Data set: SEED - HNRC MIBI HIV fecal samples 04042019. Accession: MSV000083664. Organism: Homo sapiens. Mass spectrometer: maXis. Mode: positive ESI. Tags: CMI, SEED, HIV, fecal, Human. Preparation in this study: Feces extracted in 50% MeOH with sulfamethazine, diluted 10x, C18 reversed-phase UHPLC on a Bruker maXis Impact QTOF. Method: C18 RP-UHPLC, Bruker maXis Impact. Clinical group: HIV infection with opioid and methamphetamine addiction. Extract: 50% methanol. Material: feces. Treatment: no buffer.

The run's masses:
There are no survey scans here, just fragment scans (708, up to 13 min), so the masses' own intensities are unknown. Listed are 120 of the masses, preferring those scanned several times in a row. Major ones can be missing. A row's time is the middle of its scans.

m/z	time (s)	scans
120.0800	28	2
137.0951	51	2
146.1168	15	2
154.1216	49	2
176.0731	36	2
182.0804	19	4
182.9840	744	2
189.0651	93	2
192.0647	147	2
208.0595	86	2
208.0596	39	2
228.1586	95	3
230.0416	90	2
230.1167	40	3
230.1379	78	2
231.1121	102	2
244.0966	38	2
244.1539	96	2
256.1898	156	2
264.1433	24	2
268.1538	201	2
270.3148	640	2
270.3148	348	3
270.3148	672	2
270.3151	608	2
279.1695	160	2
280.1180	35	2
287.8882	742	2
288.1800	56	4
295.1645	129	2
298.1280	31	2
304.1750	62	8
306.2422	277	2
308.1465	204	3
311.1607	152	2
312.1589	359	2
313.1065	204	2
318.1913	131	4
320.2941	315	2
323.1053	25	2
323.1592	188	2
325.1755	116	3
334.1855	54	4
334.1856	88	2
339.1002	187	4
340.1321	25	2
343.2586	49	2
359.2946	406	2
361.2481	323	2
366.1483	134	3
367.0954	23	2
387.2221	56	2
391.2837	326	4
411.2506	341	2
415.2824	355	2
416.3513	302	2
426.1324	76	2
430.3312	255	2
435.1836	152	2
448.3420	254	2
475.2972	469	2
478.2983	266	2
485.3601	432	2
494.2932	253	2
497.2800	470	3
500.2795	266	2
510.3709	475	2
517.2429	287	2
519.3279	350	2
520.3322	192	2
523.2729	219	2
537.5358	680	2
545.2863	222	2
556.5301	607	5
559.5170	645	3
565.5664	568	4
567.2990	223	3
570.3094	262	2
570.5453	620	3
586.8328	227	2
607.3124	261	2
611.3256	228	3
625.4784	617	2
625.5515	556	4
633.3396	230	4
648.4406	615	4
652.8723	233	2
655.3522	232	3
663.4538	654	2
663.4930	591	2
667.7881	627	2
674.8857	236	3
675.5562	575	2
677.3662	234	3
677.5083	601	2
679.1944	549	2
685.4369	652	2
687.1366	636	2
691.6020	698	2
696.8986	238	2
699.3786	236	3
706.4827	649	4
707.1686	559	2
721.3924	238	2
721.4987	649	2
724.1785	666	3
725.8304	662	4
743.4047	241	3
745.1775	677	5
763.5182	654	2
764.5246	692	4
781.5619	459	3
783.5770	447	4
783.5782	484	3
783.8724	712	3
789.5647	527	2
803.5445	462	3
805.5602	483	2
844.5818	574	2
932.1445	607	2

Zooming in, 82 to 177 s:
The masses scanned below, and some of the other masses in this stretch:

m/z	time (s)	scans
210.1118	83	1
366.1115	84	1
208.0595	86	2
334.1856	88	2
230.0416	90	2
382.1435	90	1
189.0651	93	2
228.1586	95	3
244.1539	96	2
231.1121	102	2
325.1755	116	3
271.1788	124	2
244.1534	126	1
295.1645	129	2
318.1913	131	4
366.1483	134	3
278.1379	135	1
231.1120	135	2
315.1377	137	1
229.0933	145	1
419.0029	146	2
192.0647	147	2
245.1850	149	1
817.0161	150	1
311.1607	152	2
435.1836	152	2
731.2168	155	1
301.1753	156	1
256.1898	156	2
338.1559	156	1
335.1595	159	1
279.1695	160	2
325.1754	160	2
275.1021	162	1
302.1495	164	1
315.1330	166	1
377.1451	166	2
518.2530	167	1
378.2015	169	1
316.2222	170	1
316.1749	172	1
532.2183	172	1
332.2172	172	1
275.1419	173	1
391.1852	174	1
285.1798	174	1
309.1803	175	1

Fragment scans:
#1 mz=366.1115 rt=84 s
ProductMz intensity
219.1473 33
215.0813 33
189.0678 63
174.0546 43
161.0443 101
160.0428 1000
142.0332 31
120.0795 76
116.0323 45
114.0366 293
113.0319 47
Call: Ion C16H20N3O5S+, likely [M+H]+ of C16H19N3O5S; structure open.

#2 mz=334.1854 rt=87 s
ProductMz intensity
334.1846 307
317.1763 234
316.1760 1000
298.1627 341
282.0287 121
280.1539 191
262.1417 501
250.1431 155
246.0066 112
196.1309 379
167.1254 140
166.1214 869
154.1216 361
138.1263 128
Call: Ion C15H28NO7+, likely [M+H]+ of C15H27NO7; structure open.
Assigned peaks:
- 138.1263 = C9H16N+
- 154.1216 = C9H16NO+
- 166.1214 = C10H16NO+
- 196.1309 = C11H18NO2+
- 250.1431 = C14H20NO3+
- 262.1417 = C15H20NO3+
- 280.1539 = C15H22NO4+ (loss of 3 H2O)
- 298.1627 = C15H24NO5+ (loss of 2 H2O)
- 334.1846 = C15H28NO7+ precursor

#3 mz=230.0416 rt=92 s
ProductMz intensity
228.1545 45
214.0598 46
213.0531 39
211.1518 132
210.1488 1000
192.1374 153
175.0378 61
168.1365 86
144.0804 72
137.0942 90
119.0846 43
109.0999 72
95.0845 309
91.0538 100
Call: Low-mass fragments fit 91.0538 C7H7+.

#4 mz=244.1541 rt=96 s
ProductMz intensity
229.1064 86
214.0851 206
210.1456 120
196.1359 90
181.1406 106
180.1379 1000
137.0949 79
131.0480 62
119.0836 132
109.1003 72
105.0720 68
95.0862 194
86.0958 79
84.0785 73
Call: Ion formula probably C12H22NO4+. This spectrum alone may not be enough to confirm it.
Assigned peaks:
- 109.1003 = C8H13+
- 131.0480 = C9H7O+
- 137.0949 = C9H13O+
- 180.1379 = C11H18NO+ (loss of CH2O2 + H2O)

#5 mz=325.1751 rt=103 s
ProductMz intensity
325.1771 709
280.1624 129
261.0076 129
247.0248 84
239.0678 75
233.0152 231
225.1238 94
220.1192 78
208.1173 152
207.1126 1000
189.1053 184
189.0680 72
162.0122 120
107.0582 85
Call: Tentative formulas, best first: C16H25N2O5+ 0.09.

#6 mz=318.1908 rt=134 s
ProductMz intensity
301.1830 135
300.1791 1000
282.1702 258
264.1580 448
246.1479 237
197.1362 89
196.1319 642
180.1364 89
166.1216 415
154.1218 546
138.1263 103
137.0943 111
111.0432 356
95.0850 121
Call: Ion C15H28NO6+, likely [M+H]+ of C15H27NO6; structure open.
Assigned peaks:
- 95.0850 = C7H11+
- 111.0432 = C6H7O2+
- 138.1263 = C9H16N+
- 154.1218 = C9H16NO+
- 166.1216 = C10H16NO+
- 180.1364 = C11H18NO+
- 196.1319 = C11H18NO2+
- 246.1479 = C15H20NO2+
- 264.1580 = C15H22NO3+ (loss of 3 H2O)
- 300.1791 = C15H26NO5+ (loss of H2O)

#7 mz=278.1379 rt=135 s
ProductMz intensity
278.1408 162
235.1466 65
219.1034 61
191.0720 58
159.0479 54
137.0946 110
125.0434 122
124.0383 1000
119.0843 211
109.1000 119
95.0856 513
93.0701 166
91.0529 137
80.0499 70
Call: Composition C15H20NO4+; not identified further.
Assigned peaks:
- 80.0499 = C5H6N+
- 91.0529 = C7H7+
- 93.0701 = C7H9+
- 95.0856 = C7H11+
- 109.1000 = C8H13+
- 119.0843 = C9H11+
- 124.0383 = C6H6NO2+
- 137.0946 = C9H13O+

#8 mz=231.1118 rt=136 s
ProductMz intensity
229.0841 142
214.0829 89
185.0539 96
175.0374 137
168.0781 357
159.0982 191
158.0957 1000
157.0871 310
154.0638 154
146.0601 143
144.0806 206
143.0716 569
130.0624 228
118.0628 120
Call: [M+H]+ of C13H14N2O2, probably Tetrahydroharman-3-carboxylic acid, CC1NC(C(=O)O)Cc2c1[nH]c1ccccc21. Likely class: Harmala alkaloids. A better scan would help confirm this.
Assigned peaks:
- 143.0716 = C10H9N+•
- 144.0806 = C10H10N+ (loss of C3H5NO2)
- 146.0601 = C9H8NO+ (loss of C4H7NO)
- 154.0638 = C11H8N+ (loss of C2H7NO2)
- 157.0871 = C11H11N+•
- 158.0957 = C11H12N+ (loss of C2H3NO2)
Ranked candidates for C13H14N2O2 [M+H]+:
- Tetrahydroharman-3-carboxylic acid, CC1NC(C(=O)O)Cc2c1[nH]c1ccccc21 (80%)
- other (20%)

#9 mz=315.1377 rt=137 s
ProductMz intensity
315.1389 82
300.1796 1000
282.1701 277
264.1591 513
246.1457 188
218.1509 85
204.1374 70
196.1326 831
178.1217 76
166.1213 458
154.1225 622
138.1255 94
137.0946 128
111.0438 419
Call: Low-mass fragments fit 154.1225 C9H16NO+, 111.0438 C6H7O2+.

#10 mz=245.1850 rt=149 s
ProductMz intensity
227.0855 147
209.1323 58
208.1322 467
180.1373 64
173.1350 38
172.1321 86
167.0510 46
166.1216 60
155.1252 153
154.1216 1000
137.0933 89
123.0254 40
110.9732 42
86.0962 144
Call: Ion formula probably C12H25N2O3+.
Assigned peaks:
- 86.0962 = C5H12N+
- 154.1216 = C9H16NO+ (loss of C3H9NO2)
- 166.1216 = C10H16NO+
- 172.1321 = C9H18NO2+ (loss of C3H7NO)
- 180.1373 = C11H18NO+

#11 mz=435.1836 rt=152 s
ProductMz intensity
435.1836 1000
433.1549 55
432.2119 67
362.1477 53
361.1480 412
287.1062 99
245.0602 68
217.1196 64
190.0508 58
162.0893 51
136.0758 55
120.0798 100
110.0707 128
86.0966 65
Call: Low-mass fragments fit 136.0758 C8H10NO+, 120.0798 C8H10N+, 86.0966 C5H12N+. Often a marker: 120.0798 (phenylalanine immonium), 86.0966 (leucine or isoleucine immonium); isomers are possible.

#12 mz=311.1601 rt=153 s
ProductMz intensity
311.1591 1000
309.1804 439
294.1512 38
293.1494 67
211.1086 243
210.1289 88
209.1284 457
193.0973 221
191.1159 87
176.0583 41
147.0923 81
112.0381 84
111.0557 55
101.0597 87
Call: Ion formula probably C14H20N6NaO+. This ion alone may not settle the call.

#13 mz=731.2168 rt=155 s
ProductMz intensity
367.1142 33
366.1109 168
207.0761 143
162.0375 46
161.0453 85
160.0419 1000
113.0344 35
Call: Composition C32H39N6O10S2+; not identified further.
Assigned peaks:
- 160.0419 = C6H10NO2S+
- 207.0761 = C10H11N2O3+

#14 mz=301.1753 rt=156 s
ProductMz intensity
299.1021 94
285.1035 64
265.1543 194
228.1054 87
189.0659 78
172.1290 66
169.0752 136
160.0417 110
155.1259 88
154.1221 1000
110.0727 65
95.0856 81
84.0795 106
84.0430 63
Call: Ion C14H25N2O5+, likely [M+H]+ of C14H24N2O5; structure open. A better scan would help confirm this.
Assigned peaks:
- 84.0430 = C4H6NO+
- 84.0795 = C5H10N+
- 95.0856 = C7H11+
- 154.1221 = C9H16NO+
- 169.0752 = C11H9N2+
- 265.1543 = C14H21N2O3+ (loss of 2 H2O)
Ranked candidates for C14H24N2O5 [M+H]+:
- NC(CCC(=O)NCC1(CC(=O)O)CCCCC1)C(=O)O (in silico) (20%)
- other (80%)

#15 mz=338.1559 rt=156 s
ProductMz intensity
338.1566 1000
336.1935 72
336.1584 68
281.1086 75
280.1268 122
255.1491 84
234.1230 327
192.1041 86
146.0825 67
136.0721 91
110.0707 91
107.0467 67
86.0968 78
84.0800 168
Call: Ion formula probably C15H25NNaO6+. This ion alone may not settle the call.
Assigned peaks:
- 84.0800 = C5H10N+
- 86.0968 = C5H12N+
- 107.0467 = C5H8NaO+
- 136.0721 = C6H11NNaO+
- 234.1230 = C14H18O3+•
- 338.1566 = C15H25NNaO6+ precursor

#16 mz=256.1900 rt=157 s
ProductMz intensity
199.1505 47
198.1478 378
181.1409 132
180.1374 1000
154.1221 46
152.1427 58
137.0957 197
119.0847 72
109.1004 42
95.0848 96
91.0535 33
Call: Ion C14H26NO3+, likely [M+H]+ of C14H25NO3; structure open.
Assigned peaks:
- 95.0848 = C7H11+
- 109.1004 = C8H13+
- 119.0847 = C9H11+
- 137.0957 = C9H13O+
- 152.1427 = C10H18N+
- 154.1221 = C9H16NO+
- 180.1374 = C11H18NO+ (loss of C3H8O2)
- 198.1478 = C11H20NO2+ (loss of C3H6O)
Ranked candidates for C14H25NO3 [M+H]+:
- CC(=O)CC(C)NCC1(CC(=O)O)CCCCC1 (in silico) (19%)
- other (81%)

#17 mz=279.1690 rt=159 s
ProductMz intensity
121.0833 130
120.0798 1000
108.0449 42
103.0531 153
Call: [M+H]+ of C15H22N2O3; a weak lead is 2-[[(2S)-2-amino-3-phenylpropanoyl]amino]hexanoic acid, CCCCC(NC(=O)C(N)Cc1ccccc1)C(=O)O or something close to it.
Assigned peaks:
- 103.0531 = C8H7+
- 120.0798 = C8H10N+

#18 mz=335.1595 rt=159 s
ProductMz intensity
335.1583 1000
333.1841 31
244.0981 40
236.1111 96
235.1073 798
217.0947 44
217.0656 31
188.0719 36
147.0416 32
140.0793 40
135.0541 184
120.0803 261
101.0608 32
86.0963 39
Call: Ion formula probably C17H23N2O5+.
Assigned peaks:
- 86.0963 = C5H12N+
- 120.0803 = C8H10N+
- 135.0541 = C7H7N2O+
- 217.0947 = C12H13N2O2+
- 235.1073 = C12H15N2O3+
- 335.1583 = C17H23N2O5+ precursor

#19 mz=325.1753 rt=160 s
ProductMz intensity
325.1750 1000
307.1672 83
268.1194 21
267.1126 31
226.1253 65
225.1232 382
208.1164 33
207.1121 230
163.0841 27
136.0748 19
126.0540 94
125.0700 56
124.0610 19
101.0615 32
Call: Ion C16H25N2O5+, likely [M+H]+ of C16H24N2O5; structure open. A better scan would help confirm this.
Assigned peaks:
- 125.0700 = C6H9N2O+
- 126.0540 = C6H8NO2+
- 136.0748 = C8H10NO+
- 207.1121 = C11H15N2O2+
- 225.1232 = C11H17N2O3+
- 325.1750 = C16H25N2O5+ precursor

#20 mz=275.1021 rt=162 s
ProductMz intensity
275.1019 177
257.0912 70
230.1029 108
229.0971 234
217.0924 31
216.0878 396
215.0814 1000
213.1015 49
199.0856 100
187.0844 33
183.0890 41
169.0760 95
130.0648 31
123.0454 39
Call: Ion C14H15N2O4+, likely [M+H]+ of C14H14N2O4; structure open.
Assigned peaks:
- 169.0760 = C11H9N2+
- 199.0856 = C12H11N2O+ (loss of C2H4O3)
- 213.1015 = C13H13N2O+ (loss of CH2O3)
- 215.0814 = C12H11N2O2+ (loss of C2H4O2)
- 216.0878 = C12H12N2O2+•
- 229.0971 = C13H13N2O2+ (loss of CH2O2)
- 257.0912 = C14H13N2O3+ (loss of H2O)
- 275.1019 = C14H15N2O4+ precursor

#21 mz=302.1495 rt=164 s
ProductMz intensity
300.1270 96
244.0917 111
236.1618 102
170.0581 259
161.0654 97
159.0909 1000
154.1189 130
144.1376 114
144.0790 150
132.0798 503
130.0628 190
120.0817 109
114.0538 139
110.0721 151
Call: [M+H]+ of C16H19N3O3; a weak lead is trp-pro, NC(Cc1c[nH]c2ccccc12)C(=O)N1CCCC1C(=O)O or something close to it.
Assigned peaks:
- 114.0538 = C5H8NO2+
- 132.0798 = C9H10N+
- 144.0790 = C10H10N+
- 159.0909 = C10H11N2+
- 170.0581 = C11H8NO+
Ranked candidates for C16H19N3O3 [M+H]+:
- trp-pro, NC(Cc1c[nH]c2ccccc12)C(=O)N1CCCC1C(=O)O (45%)
- prolyltryptophan, O=C(O)C(Cc1c[nH]c2ccccc12)NC(=O)C1CCCN1 (5%)
- NC(Cc1cc2ccccc2[nH]1)C(=O)N1CCCC1C(=O)O (3%)
- other (47%)

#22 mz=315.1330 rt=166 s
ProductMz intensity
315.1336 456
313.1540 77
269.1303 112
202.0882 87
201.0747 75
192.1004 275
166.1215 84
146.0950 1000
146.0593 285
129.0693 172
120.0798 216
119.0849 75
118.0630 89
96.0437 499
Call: Ion C17H19N2O4+, likely [M+H]+ of C17H18N2O4; structure open.
Assigned peaks:
- 96.0437 = C5H6NO+
- 119.0849 = C9H11+
- 120.0798 = C8H10N+
- 129.0693 = C10H9+
- 146.0593 = C9H8NO+
- 146.0950 = C10H12N+
- 192.1004 = C11H14NO2+
- 315.1336 = C17H19N2O4+ precursor

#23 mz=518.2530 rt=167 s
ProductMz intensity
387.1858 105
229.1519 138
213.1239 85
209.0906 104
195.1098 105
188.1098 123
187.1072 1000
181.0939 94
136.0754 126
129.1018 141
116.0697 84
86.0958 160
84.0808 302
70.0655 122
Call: Low-mass fragments fit 136.0754 C8H10NO+, 129.1018 C6H13N2O+, 116.0697 C5H10NO2+, 86.0958 C5H12N+, 84.0808 C5H10N+, 70.0655 C4H8N+. Often a marker: 86.0958 (leucine or isoleucine immonium), 84.0808 (lysine or pipecolate immonium); isomers are possible.

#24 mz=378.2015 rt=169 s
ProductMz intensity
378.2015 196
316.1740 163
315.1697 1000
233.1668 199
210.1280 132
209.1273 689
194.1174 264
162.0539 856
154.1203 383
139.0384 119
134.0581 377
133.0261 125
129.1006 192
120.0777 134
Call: Ion formula probably C19H28N3O5+.
Assigned peaks:
- 129.1006 = C6H13N2O+
- 139.0384 = C7H7O3+
- 162.0539 = C9H8NO2+
- 194.1174 = C11H16NO2+
- 209.1273 = C11H17N2O2+
- 315.1697 = C18H23N2O3+ (loss of CH5NO2)
- 378.2015 = C19H28N3O5+ precursor

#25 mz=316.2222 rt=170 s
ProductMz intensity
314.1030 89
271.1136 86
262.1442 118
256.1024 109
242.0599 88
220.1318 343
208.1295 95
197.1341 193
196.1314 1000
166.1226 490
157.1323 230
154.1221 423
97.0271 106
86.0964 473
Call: Ion C15H30N3O4+, likely [M+H]+ of C15H29N3O4; structure open. A better scan would help confirm this.
Assigned peaks:
- 86.0964 = C5H12N+
- 97.0271 = C5H5O2+
- 154.1221 = C9H16NO+
- 157.1323 = C8H17N2O+
- 166.1226 = C10H16NO+
- 196.1314 = C11H18NO2+
- 220.1318 = C13H18NO2+

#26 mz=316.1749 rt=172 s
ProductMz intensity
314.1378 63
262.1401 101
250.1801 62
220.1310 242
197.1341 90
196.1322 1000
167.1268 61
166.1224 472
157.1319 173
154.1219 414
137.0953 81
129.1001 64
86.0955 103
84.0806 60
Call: Ion C15H26NO6+, likely [M+H]+ of C15H25NO6; structure open. A better scan would help confirm this.
Assigned peaks:
- 84.0806 = C5H10N+
- 86.0955 = C5H12N+
- 137.0953 = C9H13O+
- 154.1219 = C9H16NO+
- 166.1224 = C10H16NO+
- 196.1322 = C11H18NO2+
- 220.1310 = C13H18NO2+

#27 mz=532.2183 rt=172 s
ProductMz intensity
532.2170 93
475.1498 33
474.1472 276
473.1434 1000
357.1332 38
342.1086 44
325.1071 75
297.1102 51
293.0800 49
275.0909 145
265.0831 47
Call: Precursor loses C3H9N to 473.1434. Tentative formulas, best first: C27H34NO10+ 0.28.

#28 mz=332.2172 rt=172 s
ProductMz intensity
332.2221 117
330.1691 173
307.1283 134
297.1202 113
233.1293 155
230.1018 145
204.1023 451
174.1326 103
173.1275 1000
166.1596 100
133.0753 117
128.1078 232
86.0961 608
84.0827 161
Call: Ion formula probably C15H30N3O5+.
Assigned peaks:
- 86.0961 = C5H12N+
- 133.0753 = C8H9N2+
- 173.1275 = C8H17N2O2+
- 230.1018 = C10H16NO5+
Ranked candidates for C15H29N3O5 [M+H]+:
- Ser-Ile-Ile, CCC(C)C(NC(=O)C(NC(=O)C(N)CO)C(C)CC)C(=O)O (20%)
- Ile-Ser-Ile, CCC(C)C(N)C(=O)NC(CO)C(=O)NC(C(=O)O)C(C)CC (4%)
- Ser-Leu-Ile, CCC(C)C(NC(=O)C(CC(C)C)NC(=O)C(N)CO)C(=O)O (3%)
- Ser-Ile-Leu, CCC(C)C(NC(=O)C(N)CO)C(=O)NC(CC(C)C)C(=O)O (3%)
- Ser-Leu-Leu, CC(C)CC(NC(=O)C(CC(C)C)NC(=O)C(N)CO)C(=O)O (3%)
- other (67%)

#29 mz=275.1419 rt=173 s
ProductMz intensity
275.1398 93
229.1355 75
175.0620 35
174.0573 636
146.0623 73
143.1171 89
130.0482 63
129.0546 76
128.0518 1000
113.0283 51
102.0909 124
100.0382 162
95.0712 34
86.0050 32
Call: Ion formula probably C12H23N2O3S+.
Assigned peaks:
- 100.0382 = C4H6NO2+
- 102.0909 = C5H12NO+
- 128.0518 = C6H10NS+
- 130.0482 = C5H8NO3+
- 143.1171 = C7H15N2O+
- 146.0623 = C6H12NOS+
- 174.0573 = C7H12NO2S+
- 229.1355 = C11H21N2OS+ (loss of CH2O2)
- 275.1398 = C12H23N2O3S+ precursor

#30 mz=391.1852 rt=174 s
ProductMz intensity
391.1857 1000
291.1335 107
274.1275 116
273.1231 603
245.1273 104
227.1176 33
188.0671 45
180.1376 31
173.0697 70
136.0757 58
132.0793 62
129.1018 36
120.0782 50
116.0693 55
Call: Precursor loses C6H10O4 to 245.1273. Low-mass fragments fit 136.0757 C8H10NO+, 132.0793 C9H10N+, 129.1018 C6H13N2O+, 116.0693 C5H10NO2+. Tentative formulas, best first: C20H27N2O6+ 0.50.

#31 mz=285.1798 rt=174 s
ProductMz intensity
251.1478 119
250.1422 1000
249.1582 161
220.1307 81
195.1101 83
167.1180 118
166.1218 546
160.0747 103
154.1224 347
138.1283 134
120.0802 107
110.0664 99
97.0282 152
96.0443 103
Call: Composition C14H25N2O4+; not identified further.
Assigned peaks:
- 96.0443 = C5H6NO+
- 97.0282 = C5H5O2+
- 120.0802 = C8H10N+
- 154.1224 = C9H16NO+
- 166.1218 = C10H16NO+
- 220.1307 = C13H18NO2+
- 249.1582 = C14H21N2O2+ (loss of 2 H2O)
- 250.1422 = C14H20NO3+ (loss of H2O + NH3)

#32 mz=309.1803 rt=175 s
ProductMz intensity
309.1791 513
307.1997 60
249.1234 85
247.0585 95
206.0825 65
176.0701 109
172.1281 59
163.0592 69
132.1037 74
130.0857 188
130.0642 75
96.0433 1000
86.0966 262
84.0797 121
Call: Ion C16H25N2O4+, likely [M+H]+ of C16H24N2O4; structure open.
Assigned peaks:
- 84.0797 = C5H10N+
- 86.0966 = C5H12N+
- 96.0433 = C5H6NO+
- 130.0642 = C9H8N+
- 130.0857 = C6H12NO2+
- 176.0701 = C10H10NO2+
- 249.1234 = C13H17N2O3+ (loss of C3H8O)
- 309.1791 = C16H25N2O4+ precursor

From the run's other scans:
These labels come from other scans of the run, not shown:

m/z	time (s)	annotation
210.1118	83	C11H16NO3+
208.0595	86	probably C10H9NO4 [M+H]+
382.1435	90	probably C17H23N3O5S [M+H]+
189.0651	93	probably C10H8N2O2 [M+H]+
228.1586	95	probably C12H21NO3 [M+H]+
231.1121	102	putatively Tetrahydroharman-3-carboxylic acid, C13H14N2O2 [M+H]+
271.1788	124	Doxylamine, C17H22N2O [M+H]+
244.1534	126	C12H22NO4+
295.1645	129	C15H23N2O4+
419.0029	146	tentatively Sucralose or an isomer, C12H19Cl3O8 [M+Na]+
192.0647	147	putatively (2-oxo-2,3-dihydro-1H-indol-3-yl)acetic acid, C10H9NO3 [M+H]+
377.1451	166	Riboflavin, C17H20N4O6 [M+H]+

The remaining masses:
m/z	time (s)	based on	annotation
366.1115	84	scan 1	probably C16H19N3O5S [M+H]+
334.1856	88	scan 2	probably C15H27NO7 [M+H]+
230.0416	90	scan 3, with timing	probably [M+Na]+ of the molecule that gives 208.0595 (C10H9NO4)
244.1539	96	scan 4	tentatively C12H22NO4+
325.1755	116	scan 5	unlabelled
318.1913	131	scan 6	probably C15H27NO6 [M+H]+
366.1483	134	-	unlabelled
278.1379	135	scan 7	C15H20NO4+
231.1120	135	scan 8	likely Tetrahydroharman-3-carboxylic acid, C13H14N2O2 [M+H]+
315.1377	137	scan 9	unlabelled
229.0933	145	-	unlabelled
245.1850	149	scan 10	tentatively C12H25N2O3+
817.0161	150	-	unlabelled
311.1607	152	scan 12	tentatively C14H20N6NaO+
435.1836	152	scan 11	unlabelled
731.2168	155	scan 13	C32H39N6O10S2+
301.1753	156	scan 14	probably C14H24N2O5 [M+H]+
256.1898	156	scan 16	probably C14H25NO3 [M+H]+
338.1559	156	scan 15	tentatively C15H25NNaO6+
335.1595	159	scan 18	tentatively C17H23N2O5+
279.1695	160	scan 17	tentatively 2-[[(2S)-2-amino-3-phenylpropanoyl]amino]hexanoic acid or an isomer, C15H22N2O3 [M+H]+
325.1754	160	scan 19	probably C16H24N2O5 [M+H]+
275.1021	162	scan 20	probably C14H14N2O4 [M+H]+
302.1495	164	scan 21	tentatively trp-pro or an isomer, C16H19N3O3 [M+H]+
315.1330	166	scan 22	probably C17H18N2O4 [M+H]+
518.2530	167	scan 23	unlabelled
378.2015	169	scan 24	tentatively C19H28N3O5+
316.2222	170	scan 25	probably C15H29N3O4 [M+H]+
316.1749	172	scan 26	probably C15H25NO6 [M+H]+
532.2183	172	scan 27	unlabelled
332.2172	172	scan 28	tentatively C15H30N3O5+
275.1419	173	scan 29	tentatively C12H23N2O3S+
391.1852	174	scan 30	unlabelled
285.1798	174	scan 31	C14H25N2O4+
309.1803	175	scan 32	probably C16H24N2O4 [M+H]+

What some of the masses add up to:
- At 86 s, 2 masses probably come from one molecule, C10H9NO4: 208.0595 [M+H]+ and 230.0416 [M+Na]+.